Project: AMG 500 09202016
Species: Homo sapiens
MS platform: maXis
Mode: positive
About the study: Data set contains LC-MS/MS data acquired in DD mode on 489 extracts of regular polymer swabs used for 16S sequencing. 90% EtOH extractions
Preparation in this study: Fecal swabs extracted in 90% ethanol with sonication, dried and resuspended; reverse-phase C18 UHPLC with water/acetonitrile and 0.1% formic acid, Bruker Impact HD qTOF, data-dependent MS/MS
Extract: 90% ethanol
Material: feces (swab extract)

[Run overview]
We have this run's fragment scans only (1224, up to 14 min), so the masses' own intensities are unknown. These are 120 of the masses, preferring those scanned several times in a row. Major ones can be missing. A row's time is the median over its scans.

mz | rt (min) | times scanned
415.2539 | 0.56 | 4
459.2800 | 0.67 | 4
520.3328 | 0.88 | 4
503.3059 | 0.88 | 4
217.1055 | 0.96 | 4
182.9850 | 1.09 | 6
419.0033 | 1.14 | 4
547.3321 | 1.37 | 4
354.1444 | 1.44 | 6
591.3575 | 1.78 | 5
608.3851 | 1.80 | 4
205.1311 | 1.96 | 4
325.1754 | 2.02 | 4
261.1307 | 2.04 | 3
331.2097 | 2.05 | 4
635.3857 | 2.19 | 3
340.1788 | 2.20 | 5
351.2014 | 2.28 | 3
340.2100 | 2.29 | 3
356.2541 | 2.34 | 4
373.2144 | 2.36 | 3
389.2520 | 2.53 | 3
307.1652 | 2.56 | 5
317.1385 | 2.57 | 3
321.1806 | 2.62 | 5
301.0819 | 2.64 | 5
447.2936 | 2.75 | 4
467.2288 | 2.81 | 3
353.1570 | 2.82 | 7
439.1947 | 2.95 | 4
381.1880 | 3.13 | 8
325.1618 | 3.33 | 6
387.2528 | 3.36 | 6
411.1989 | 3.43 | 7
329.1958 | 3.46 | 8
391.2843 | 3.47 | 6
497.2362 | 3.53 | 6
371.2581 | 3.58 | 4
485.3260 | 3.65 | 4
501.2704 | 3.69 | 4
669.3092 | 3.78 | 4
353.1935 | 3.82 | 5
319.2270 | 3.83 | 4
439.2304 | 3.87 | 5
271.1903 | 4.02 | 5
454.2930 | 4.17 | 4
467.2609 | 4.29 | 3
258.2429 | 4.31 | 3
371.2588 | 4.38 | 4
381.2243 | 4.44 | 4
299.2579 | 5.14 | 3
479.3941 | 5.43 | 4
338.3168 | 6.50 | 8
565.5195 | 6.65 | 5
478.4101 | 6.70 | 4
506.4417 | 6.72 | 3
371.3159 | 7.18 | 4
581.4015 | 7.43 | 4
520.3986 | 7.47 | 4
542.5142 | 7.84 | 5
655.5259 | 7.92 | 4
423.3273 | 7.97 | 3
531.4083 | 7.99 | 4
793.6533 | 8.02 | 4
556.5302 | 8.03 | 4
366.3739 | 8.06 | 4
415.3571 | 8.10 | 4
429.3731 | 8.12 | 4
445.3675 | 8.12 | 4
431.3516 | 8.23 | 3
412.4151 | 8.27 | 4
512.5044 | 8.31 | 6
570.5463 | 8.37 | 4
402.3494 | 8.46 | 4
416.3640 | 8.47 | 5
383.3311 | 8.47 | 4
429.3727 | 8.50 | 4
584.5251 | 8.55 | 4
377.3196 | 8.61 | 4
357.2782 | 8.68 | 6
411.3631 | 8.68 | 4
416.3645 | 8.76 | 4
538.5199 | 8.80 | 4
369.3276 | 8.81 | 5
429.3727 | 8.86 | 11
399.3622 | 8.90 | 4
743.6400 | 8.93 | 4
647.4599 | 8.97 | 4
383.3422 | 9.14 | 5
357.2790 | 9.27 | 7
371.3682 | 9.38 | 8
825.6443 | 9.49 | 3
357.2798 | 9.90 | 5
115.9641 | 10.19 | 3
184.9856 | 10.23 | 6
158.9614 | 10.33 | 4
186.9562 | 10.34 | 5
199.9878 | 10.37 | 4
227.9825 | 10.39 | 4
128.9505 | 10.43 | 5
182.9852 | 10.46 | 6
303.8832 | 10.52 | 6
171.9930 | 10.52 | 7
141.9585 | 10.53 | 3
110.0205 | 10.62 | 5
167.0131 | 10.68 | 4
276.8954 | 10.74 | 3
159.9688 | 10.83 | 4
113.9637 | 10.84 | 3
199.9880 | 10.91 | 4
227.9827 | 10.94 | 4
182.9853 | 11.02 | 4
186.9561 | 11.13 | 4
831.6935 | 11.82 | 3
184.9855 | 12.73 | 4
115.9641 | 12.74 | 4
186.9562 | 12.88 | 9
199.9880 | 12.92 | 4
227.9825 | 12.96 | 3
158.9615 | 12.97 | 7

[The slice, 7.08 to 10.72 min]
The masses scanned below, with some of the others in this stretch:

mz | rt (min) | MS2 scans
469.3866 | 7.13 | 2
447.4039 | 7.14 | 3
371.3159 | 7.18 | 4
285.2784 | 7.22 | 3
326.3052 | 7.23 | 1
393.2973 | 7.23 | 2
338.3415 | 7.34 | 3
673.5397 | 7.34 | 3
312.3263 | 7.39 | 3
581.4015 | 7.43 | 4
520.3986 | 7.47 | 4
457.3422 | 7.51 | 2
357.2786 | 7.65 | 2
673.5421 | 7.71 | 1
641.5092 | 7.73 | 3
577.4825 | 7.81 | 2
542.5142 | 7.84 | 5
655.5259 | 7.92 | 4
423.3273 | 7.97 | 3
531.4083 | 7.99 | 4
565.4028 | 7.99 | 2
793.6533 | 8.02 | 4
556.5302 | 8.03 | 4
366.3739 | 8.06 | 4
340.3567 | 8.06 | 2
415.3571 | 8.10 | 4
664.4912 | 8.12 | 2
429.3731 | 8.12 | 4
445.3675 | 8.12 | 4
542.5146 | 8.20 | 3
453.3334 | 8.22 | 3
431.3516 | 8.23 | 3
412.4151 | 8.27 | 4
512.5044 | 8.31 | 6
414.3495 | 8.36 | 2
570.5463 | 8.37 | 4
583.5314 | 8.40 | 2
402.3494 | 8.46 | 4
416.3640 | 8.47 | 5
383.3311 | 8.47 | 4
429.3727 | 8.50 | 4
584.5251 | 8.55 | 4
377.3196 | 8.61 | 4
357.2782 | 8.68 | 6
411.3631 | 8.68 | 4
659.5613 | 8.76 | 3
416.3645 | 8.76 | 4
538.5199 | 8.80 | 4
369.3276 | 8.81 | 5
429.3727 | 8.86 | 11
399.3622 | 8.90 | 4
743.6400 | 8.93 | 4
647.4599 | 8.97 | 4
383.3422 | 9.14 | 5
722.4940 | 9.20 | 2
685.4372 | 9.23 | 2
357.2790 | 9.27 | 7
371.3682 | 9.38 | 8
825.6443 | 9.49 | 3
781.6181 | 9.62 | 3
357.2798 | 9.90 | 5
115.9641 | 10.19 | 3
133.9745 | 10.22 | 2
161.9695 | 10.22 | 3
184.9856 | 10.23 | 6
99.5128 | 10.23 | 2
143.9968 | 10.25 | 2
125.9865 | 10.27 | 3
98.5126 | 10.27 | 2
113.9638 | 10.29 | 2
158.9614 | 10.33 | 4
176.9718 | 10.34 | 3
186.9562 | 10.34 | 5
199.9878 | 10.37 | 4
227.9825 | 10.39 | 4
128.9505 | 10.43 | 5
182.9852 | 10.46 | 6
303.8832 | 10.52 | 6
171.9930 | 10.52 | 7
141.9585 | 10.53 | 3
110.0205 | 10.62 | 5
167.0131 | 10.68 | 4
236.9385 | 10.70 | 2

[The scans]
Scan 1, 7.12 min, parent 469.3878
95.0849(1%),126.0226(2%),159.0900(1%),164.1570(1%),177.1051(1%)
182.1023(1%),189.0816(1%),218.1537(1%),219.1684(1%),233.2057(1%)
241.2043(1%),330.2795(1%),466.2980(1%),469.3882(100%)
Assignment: Tentative composition C26H54NaO5+. Another ion of the same compound would help confirm this.

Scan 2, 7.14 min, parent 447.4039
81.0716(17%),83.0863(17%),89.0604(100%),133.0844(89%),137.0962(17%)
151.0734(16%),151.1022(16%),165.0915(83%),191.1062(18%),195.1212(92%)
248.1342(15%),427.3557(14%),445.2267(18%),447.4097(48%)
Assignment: Tentative composition C26H55O5+.

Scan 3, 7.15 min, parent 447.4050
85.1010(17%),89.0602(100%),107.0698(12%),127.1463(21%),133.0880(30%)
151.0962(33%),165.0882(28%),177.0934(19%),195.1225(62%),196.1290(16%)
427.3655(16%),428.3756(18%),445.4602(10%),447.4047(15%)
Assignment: Ion C26H55O5+, likely [M+H]+ of C26H54O5; structure open. A better scan would help confirm this.
Annotated peaks: 85.1010 C6H13+; 107.0698 C4H11O3+; 151.0962 C6H15O4+; 195.1225 C8H19O5+; 447.4047 precursor
Ranked candidates for C26H54O5 [M+H]+: 2-[2-[2-(2-octadecoxyethoxy)ethoxy]ethoxy]ethanol, CCCCCCCCCCCCCCCCCCOCCOCCOCCOCCO 0.40; none of these 0.60

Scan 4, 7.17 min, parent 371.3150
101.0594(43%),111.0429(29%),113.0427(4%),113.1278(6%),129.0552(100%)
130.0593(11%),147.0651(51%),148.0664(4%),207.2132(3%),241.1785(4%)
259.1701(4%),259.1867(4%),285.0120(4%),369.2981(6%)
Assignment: Tentatively 2-(2-hydroxyethoxy)ethyl (Z)-octadec-9-enoate, CCCCCCCCC=CCCCCCCCC(=O)OCCOCCO or a related isomer (C22H42O4, [M+H]+). Likely class: Fatty Acyls. A better scan would help confirm this.
Annotated peaks: 101.0594 C5H9O2+; 129.0552 C6H9O3+; 147.0651 C6H11O4+

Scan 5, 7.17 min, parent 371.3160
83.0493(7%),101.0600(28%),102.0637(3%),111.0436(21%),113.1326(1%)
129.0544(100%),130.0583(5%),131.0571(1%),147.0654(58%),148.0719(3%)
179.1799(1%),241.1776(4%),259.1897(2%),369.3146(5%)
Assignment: Formula C22H42O4, ion [M+H]+. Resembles Di(2-ethylhexyl) adipate (CCCCC(CC)COC(=O)CCCCC(=O)OCC(CC)CCCC) but not peak for peak; possibly an isomer.
Annotated peaks: 101.0600 C5H9O2+; 111.0436 C6H7O2+; 129.0544 C6H9O3+; 147.0654 C6H11O4+; 259.1897 C14H27O4+

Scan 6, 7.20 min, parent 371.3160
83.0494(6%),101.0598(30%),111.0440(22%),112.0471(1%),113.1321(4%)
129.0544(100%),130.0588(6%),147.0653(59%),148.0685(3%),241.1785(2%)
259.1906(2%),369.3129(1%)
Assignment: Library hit: Di(2-ethylhexyl) adipate; C22H42O4; [M+H]+; CCCCC(CC)COC(=O)CCCCC(=O)OCC(CC)CCCC.
Annotated peaks: 101.0598 C5H9O2+; 111.0440 C6H7O2+; 129.0544 C6H9O3+; 147.0653 C6H11O4+; 259.1906 C14H27O4+ from *OC(=O)CCCCC(=O)OCC(CC)CCCC

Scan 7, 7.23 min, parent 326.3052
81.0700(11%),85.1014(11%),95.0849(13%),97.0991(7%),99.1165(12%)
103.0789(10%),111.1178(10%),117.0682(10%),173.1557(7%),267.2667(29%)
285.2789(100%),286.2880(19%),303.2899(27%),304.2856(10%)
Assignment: The ion is C20H40NO2+.
Annotated peaks: 81.0700 C6H9+; 85.1014 C6H13+; 95.0849 C7H11+; 99.1165 C7H15+; 285.2789 C18H37O2+

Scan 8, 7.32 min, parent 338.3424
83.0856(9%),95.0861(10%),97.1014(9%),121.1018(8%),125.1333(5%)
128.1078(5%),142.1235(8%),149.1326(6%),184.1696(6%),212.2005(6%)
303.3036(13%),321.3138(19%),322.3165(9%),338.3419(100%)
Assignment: Ion C22H44NO+, likely [M+H]+ of C22H43NO; structure open. Likely class: Fatty Acyls.
Annotated peaks: 83.0856 C6H11+; 95.0861 C7H11+; 97.1014 C7H13+; 121.1018 C9H13+; 125.1333 C9H17+; 128.1078 C7H14NO+; 142.1235 C8H16NO+; 149.1326 C11H17+; 184.1696 C11H22NO+; 212.2005 C13H26NO+; 303.3036 C22H39+; 321.3138 C22H41O+; 338.3419 precursor

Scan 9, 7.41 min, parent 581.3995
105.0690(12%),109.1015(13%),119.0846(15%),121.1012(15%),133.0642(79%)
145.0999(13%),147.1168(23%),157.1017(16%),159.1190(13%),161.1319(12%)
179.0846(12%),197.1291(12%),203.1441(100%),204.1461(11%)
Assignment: Tentative composition C40H53O3+. A better scan would help confirm this.
Annotated peaks: 105.0690 C8H9+; 109.1015 C8H13+; 119.0846 C9H11+; 121.1012 C9H13+; 133.0642 C9H9O+; 147.1168 C11H15+; 157.1017 C12H13+; 161.1319 C12H17+; 179.0846 C14H11+
Ranked candidates for C40H52O3 [M+H]+: Phoenicoxanthin, CC(C=CC=C(C)C=CC1=C(C)C(=O)CCC1(C)C)=CC=CC=C(C)C=CC=C(C)C=CC1=C(C)C(=O)C(O)CC1(C)C 0.10; none of these 0.90

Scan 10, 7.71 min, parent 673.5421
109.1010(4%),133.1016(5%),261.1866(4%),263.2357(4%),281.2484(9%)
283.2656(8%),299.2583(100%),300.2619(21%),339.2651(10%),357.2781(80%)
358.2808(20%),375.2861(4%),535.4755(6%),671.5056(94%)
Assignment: Tentative composition C42H73O6+. A better scan would help confirm this.
Annotated peaks: 133.1016 C10H13+; 281.2484 C18H33O2+; 299.2583 C18H35O3+; 357.2781 C24H37O2+

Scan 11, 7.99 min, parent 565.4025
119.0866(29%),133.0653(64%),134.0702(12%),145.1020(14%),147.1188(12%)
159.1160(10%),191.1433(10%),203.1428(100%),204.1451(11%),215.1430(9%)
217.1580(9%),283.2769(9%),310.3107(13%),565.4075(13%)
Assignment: [M+H]+ of C40H52O2; best candidate, uncertain: Canthaxanthin (Euglenanone), CC(C=CC=C(C)C=CC1=C(C)C(=O)CCC1(C)C)=CC=CC=C(C)C=CC=C(C)C=CC1=C(C)C(=O)CCC1(C)C.
Annotated peaks: 133.0653 C9H9O+; 145.1020 C11H13+; 159.1160 C12H15+; 191.1433 C13H19O+; 203.1428 C14H19O+; 215.1430 C15H19O+; 217.1580 C15H21O+; 565.4075 precursor
Ranked candidates for C40H52O2 [M+H]+: Canthaxanthin (Euglenanone), CC(C=CC=C(C)C=CC1=C(C)C(=O)CCC1(C)C)=CC=CC=C(C)C=CC=C(C)C=CC1=C(C)C(=O)CCC1(C)C 0.69; CC(C=CC=C(C)C=CC1=CC(=O)C(C)CC1(C)C)=CC=CC=C(C)C=CC=C(C)C=CC1=C(C)C(=O)CCC1(C)C 0.05; CC(C=CC=C(C)C=CC1=C(C)C(=O)CCC1(C)C)=CC=CC=C(C)C=CC=C(C)C=CC1C=C(C)C(=O)CC1(C)C 0.03; none of these 0.23

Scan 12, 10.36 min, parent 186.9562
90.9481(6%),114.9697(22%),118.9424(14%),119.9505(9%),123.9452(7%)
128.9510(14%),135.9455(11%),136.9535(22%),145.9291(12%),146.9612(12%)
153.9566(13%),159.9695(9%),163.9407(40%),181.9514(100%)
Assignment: Likely inorganic or metal-containing ion.

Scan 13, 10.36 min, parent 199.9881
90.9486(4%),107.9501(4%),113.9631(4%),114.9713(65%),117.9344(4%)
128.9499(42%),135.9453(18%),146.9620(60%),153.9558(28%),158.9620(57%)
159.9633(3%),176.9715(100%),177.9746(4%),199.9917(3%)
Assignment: Likely inorganic or metal-containing ion.

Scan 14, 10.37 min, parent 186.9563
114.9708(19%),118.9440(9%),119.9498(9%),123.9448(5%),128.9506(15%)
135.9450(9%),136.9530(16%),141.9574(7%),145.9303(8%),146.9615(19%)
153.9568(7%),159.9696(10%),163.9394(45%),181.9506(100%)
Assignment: Likely inorganic or metal-containing ion.

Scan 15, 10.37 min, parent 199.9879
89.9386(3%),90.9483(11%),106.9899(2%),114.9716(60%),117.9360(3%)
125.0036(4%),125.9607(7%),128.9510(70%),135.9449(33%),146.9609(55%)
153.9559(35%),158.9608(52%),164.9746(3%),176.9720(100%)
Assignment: Likely inorganic or metal-containing ion.

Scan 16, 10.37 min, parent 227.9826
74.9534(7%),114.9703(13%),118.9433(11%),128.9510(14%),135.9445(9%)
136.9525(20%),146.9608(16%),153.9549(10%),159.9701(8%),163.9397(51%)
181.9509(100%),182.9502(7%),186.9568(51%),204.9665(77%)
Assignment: Likely inorganic or metal-containing ion.

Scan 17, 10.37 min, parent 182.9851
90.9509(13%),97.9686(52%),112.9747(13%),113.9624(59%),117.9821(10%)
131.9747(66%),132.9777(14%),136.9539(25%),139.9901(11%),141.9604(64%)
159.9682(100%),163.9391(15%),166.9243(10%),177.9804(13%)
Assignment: Likely inorganic or metal-containing ion.

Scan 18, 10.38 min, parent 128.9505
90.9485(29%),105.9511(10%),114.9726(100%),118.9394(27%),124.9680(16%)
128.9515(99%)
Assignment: The ion is C2H3Cl2O2+. A better scan would help confirm this. Much of the strong signal is not assigned to this ion.

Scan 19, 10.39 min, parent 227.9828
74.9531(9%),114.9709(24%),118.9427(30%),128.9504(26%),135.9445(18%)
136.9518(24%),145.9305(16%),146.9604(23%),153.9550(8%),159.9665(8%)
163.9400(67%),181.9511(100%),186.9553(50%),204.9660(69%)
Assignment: Likely inorganic or metal-containing ion.

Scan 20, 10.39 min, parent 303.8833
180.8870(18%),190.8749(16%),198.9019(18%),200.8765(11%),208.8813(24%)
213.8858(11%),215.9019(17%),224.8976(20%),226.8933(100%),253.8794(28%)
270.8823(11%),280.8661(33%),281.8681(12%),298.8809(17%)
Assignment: Likely inorganic or metal-containing ion.

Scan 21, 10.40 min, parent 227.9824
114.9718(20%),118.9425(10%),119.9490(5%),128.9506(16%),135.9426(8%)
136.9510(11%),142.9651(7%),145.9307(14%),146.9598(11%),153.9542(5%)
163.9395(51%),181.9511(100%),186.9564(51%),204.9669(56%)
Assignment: Likely inorganic or metal-containing ion.

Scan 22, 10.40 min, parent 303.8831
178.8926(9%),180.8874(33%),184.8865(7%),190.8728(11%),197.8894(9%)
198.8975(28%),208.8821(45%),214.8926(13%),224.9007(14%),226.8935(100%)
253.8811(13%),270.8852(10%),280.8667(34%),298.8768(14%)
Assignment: Likely inorganic or metal-containing ion.

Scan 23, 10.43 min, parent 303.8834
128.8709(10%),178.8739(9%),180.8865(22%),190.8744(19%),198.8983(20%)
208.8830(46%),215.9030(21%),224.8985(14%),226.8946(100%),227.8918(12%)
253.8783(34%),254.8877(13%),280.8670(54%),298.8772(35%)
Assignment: Likely inorganic or metal-containing ion.

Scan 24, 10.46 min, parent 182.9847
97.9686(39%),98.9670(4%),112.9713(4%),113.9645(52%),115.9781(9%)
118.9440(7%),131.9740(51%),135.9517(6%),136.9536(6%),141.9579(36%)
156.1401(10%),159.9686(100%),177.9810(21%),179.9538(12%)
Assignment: Likely inorganic or metal-containing ion.

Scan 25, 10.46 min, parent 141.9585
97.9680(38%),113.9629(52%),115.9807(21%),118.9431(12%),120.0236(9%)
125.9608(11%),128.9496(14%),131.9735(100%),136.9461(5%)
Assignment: Likely inorganic or metal-containing ion.

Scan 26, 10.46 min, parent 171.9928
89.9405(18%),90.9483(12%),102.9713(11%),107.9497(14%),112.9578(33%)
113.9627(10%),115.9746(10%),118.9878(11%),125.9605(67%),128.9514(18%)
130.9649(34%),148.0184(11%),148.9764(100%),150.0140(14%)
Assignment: Likely inorganic or metal-containing ion.

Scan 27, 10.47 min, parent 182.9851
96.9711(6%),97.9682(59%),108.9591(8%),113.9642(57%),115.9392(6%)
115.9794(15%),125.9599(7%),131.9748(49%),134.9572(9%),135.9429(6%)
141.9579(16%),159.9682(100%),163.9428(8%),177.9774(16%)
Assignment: Likely inorganic or metal-containing ion.

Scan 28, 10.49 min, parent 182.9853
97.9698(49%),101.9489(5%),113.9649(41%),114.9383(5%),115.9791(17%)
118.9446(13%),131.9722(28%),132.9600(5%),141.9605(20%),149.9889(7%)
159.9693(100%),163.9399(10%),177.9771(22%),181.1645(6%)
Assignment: Likely inorganic or metal-containing ion.

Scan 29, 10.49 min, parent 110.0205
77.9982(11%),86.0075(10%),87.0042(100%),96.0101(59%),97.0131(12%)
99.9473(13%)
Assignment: Likely inorganic or metal-containing ion. A better scan would help confirm this.

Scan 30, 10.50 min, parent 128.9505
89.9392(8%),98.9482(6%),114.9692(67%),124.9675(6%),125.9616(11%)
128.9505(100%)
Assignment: Tentative composition C2H3Cl2O2+.

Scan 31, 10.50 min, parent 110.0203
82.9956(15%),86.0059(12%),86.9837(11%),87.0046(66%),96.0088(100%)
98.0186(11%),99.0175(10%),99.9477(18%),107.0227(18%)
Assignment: Likely inorganic or metal-containing ion. A better scan would help confirm this.

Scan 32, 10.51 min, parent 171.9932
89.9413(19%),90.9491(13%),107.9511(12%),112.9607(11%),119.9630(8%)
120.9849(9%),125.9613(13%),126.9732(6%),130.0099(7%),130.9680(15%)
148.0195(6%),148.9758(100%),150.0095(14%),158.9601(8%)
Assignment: Likely inorganic or metal-containing ion.

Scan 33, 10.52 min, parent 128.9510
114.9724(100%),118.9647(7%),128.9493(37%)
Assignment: Likely inorganic or metal-containing ion.

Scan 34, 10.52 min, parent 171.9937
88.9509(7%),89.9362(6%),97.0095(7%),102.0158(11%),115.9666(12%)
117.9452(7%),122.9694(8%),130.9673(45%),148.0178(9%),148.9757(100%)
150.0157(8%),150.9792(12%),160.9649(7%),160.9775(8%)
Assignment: Likely inorganic or metal-containing ion.

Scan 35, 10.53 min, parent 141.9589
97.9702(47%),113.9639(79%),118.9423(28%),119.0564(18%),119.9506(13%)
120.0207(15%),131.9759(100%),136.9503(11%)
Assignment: Likely inorganic or metal-containing ion.

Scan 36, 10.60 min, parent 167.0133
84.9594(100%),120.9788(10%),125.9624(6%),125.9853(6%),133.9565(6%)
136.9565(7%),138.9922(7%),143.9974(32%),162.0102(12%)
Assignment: Likely inorganic or metal-containing ion.

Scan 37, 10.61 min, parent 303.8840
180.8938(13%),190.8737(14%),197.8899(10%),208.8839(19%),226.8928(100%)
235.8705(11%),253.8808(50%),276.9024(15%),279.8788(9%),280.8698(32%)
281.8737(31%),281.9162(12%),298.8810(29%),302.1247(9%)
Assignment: Likely inorganic or metal-containing ion.

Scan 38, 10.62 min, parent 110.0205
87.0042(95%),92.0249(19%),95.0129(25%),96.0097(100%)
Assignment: Likely inorganic or metal-containing ion. A better scan would help confirm this.

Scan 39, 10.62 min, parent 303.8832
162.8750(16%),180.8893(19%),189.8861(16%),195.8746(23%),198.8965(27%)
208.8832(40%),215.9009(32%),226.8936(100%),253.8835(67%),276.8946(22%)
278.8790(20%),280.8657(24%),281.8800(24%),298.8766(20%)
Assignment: Likely inorganic or metal-containing ion.

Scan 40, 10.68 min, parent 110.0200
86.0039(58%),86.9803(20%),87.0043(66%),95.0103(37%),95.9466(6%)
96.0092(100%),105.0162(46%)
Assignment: Likely inorganic or metal-containing ion. A better scan would help confirm this.

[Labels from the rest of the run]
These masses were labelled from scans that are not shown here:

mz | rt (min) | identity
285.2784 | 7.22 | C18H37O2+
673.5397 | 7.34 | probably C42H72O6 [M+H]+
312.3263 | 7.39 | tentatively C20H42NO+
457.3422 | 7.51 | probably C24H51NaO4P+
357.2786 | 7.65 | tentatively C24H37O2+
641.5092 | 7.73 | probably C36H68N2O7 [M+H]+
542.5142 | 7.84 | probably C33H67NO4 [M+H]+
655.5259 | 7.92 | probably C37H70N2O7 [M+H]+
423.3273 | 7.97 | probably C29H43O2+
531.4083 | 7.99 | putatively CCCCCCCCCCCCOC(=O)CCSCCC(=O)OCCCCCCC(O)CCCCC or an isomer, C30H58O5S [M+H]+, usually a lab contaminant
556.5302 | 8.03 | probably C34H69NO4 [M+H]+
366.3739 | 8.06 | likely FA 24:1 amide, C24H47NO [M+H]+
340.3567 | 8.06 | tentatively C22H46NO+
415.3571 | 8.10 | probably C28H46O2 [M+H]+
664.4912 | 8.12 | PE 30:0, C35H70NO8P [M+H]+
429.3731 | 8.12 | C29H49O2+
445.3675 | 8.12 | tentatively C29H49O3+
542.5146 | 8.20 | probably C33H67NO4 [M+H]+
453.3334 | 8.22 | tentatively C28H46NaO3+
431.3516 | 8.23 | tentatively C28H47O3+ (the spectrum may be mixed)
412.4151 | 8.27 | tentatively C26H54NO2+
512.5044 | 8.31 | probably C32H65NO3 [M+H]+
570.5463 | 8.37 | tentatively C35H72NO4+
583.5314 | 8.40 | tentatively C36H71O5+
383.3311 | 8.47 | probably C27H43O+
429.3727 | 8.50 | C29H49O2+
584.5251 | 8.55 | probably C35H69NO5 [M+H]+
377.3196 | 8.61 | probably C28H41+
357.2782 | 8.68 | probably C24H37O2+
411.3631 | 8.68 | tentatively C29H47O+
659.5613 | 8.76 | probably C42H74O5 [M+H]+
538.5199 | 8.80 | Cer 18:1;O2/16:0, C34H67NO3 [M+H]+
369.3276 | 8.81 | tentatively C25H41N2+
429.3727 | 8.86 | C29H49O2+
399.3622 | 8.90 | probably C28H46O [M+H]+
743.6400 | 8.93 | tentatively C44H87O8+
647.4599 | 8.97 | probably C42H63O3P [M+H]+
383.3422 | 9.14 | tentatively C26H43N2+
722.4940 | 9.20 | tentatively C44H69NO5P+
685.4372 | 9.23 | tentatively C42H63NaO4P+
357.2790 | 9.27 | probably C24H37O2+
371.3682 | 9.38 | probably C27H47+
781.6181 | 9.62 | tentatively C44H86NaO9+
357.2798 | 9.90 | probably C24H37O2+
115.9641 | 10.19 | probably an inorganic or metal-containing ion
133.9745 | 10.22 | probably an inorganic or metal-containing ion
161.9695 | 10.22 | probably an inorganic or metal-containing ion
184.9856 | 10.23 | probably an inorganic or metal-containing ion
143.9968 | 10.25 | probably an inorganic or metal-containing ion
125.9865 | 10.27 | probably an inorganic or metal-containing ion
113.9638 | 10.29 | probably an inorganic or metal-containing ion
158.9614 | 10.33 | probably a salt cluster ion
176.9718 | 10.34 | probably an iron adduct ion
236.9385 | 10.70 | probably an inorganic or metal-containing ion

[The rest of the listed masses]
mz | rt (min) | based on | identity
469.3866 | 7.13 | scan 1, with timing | probably [M+Na]+ of the molecule that gives 447.4039 (C26H54O5)
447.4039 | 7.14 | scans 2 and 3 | probably C26H54O5 [M+H]+
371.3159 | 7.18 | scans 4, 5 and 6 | putatively Di(2-ethylhexyl) adipate, C22H42O4 [M+H]+, usually a lab contaminant
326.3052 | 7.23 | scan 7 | C20H40NO2+
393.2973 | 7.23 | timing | probably [M+Na]+ of the molecule that gives 371.3159 (putatively Di(2-ethylhexyl) adipate), usually a lab contaminant
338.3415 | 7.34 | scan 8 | probably C22H43NO [M+H]+
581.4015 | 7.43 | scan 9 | tentatively C40H53O3+
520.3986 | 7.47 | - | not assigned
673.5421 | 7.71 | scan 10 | tentatively C42H73O6+
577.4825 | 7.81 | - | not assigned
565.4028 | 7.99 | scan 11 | tentatively Canthaxanthin (Euglenanone), C40H52O2 [M+H]+
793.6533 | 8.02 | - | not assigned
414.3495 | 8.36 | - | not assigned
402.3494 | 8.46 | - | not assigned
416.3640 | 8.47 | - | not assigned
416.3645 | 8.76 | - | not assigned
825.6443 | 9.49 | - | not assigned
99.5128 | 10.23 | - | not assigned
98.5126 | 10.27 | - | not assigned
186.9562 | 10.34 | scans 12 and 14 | probably an inorganic or metal-containing ion
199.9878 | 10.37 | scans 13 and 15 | probably an inorganic or metal-containing ion
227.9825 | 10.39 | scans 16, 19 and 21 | probably an inorganic or metal-containing ion
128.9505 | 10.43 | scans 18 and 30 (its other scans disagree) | probably C2H3Cl2O2+ (the spectrum may be mixed)
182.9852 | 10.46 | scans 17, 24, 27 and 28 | probably an inorganic or metal-containing ion
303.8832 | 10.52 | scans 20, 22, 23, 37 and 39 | probably an inorganic or metal-containing ion
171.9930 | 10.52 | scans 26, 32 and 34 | probably an inorganic or metal-containing ion
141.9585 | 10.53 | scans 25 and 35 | probably an inorganic or metal-containing ion
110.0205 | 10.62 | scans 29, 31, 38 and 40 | probably an inorganic or metal-containing ion
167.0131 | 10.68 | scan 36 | probably an inorganic or metal-containing ion

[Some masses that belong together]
- At 7.14 min, 2 masses probably come from one molecule, C26H54O5: 447.4039 [M+H]+ and 469.3866 [M+Na]+.
- At 7.18 min, 2 masses probably come from one molecule, putatively Di(2-ethylhexyl) adipate (C22H42O4), usually a lab contaminant: 371.3159 [M+H]+ and 393.2973 [M+Na]+.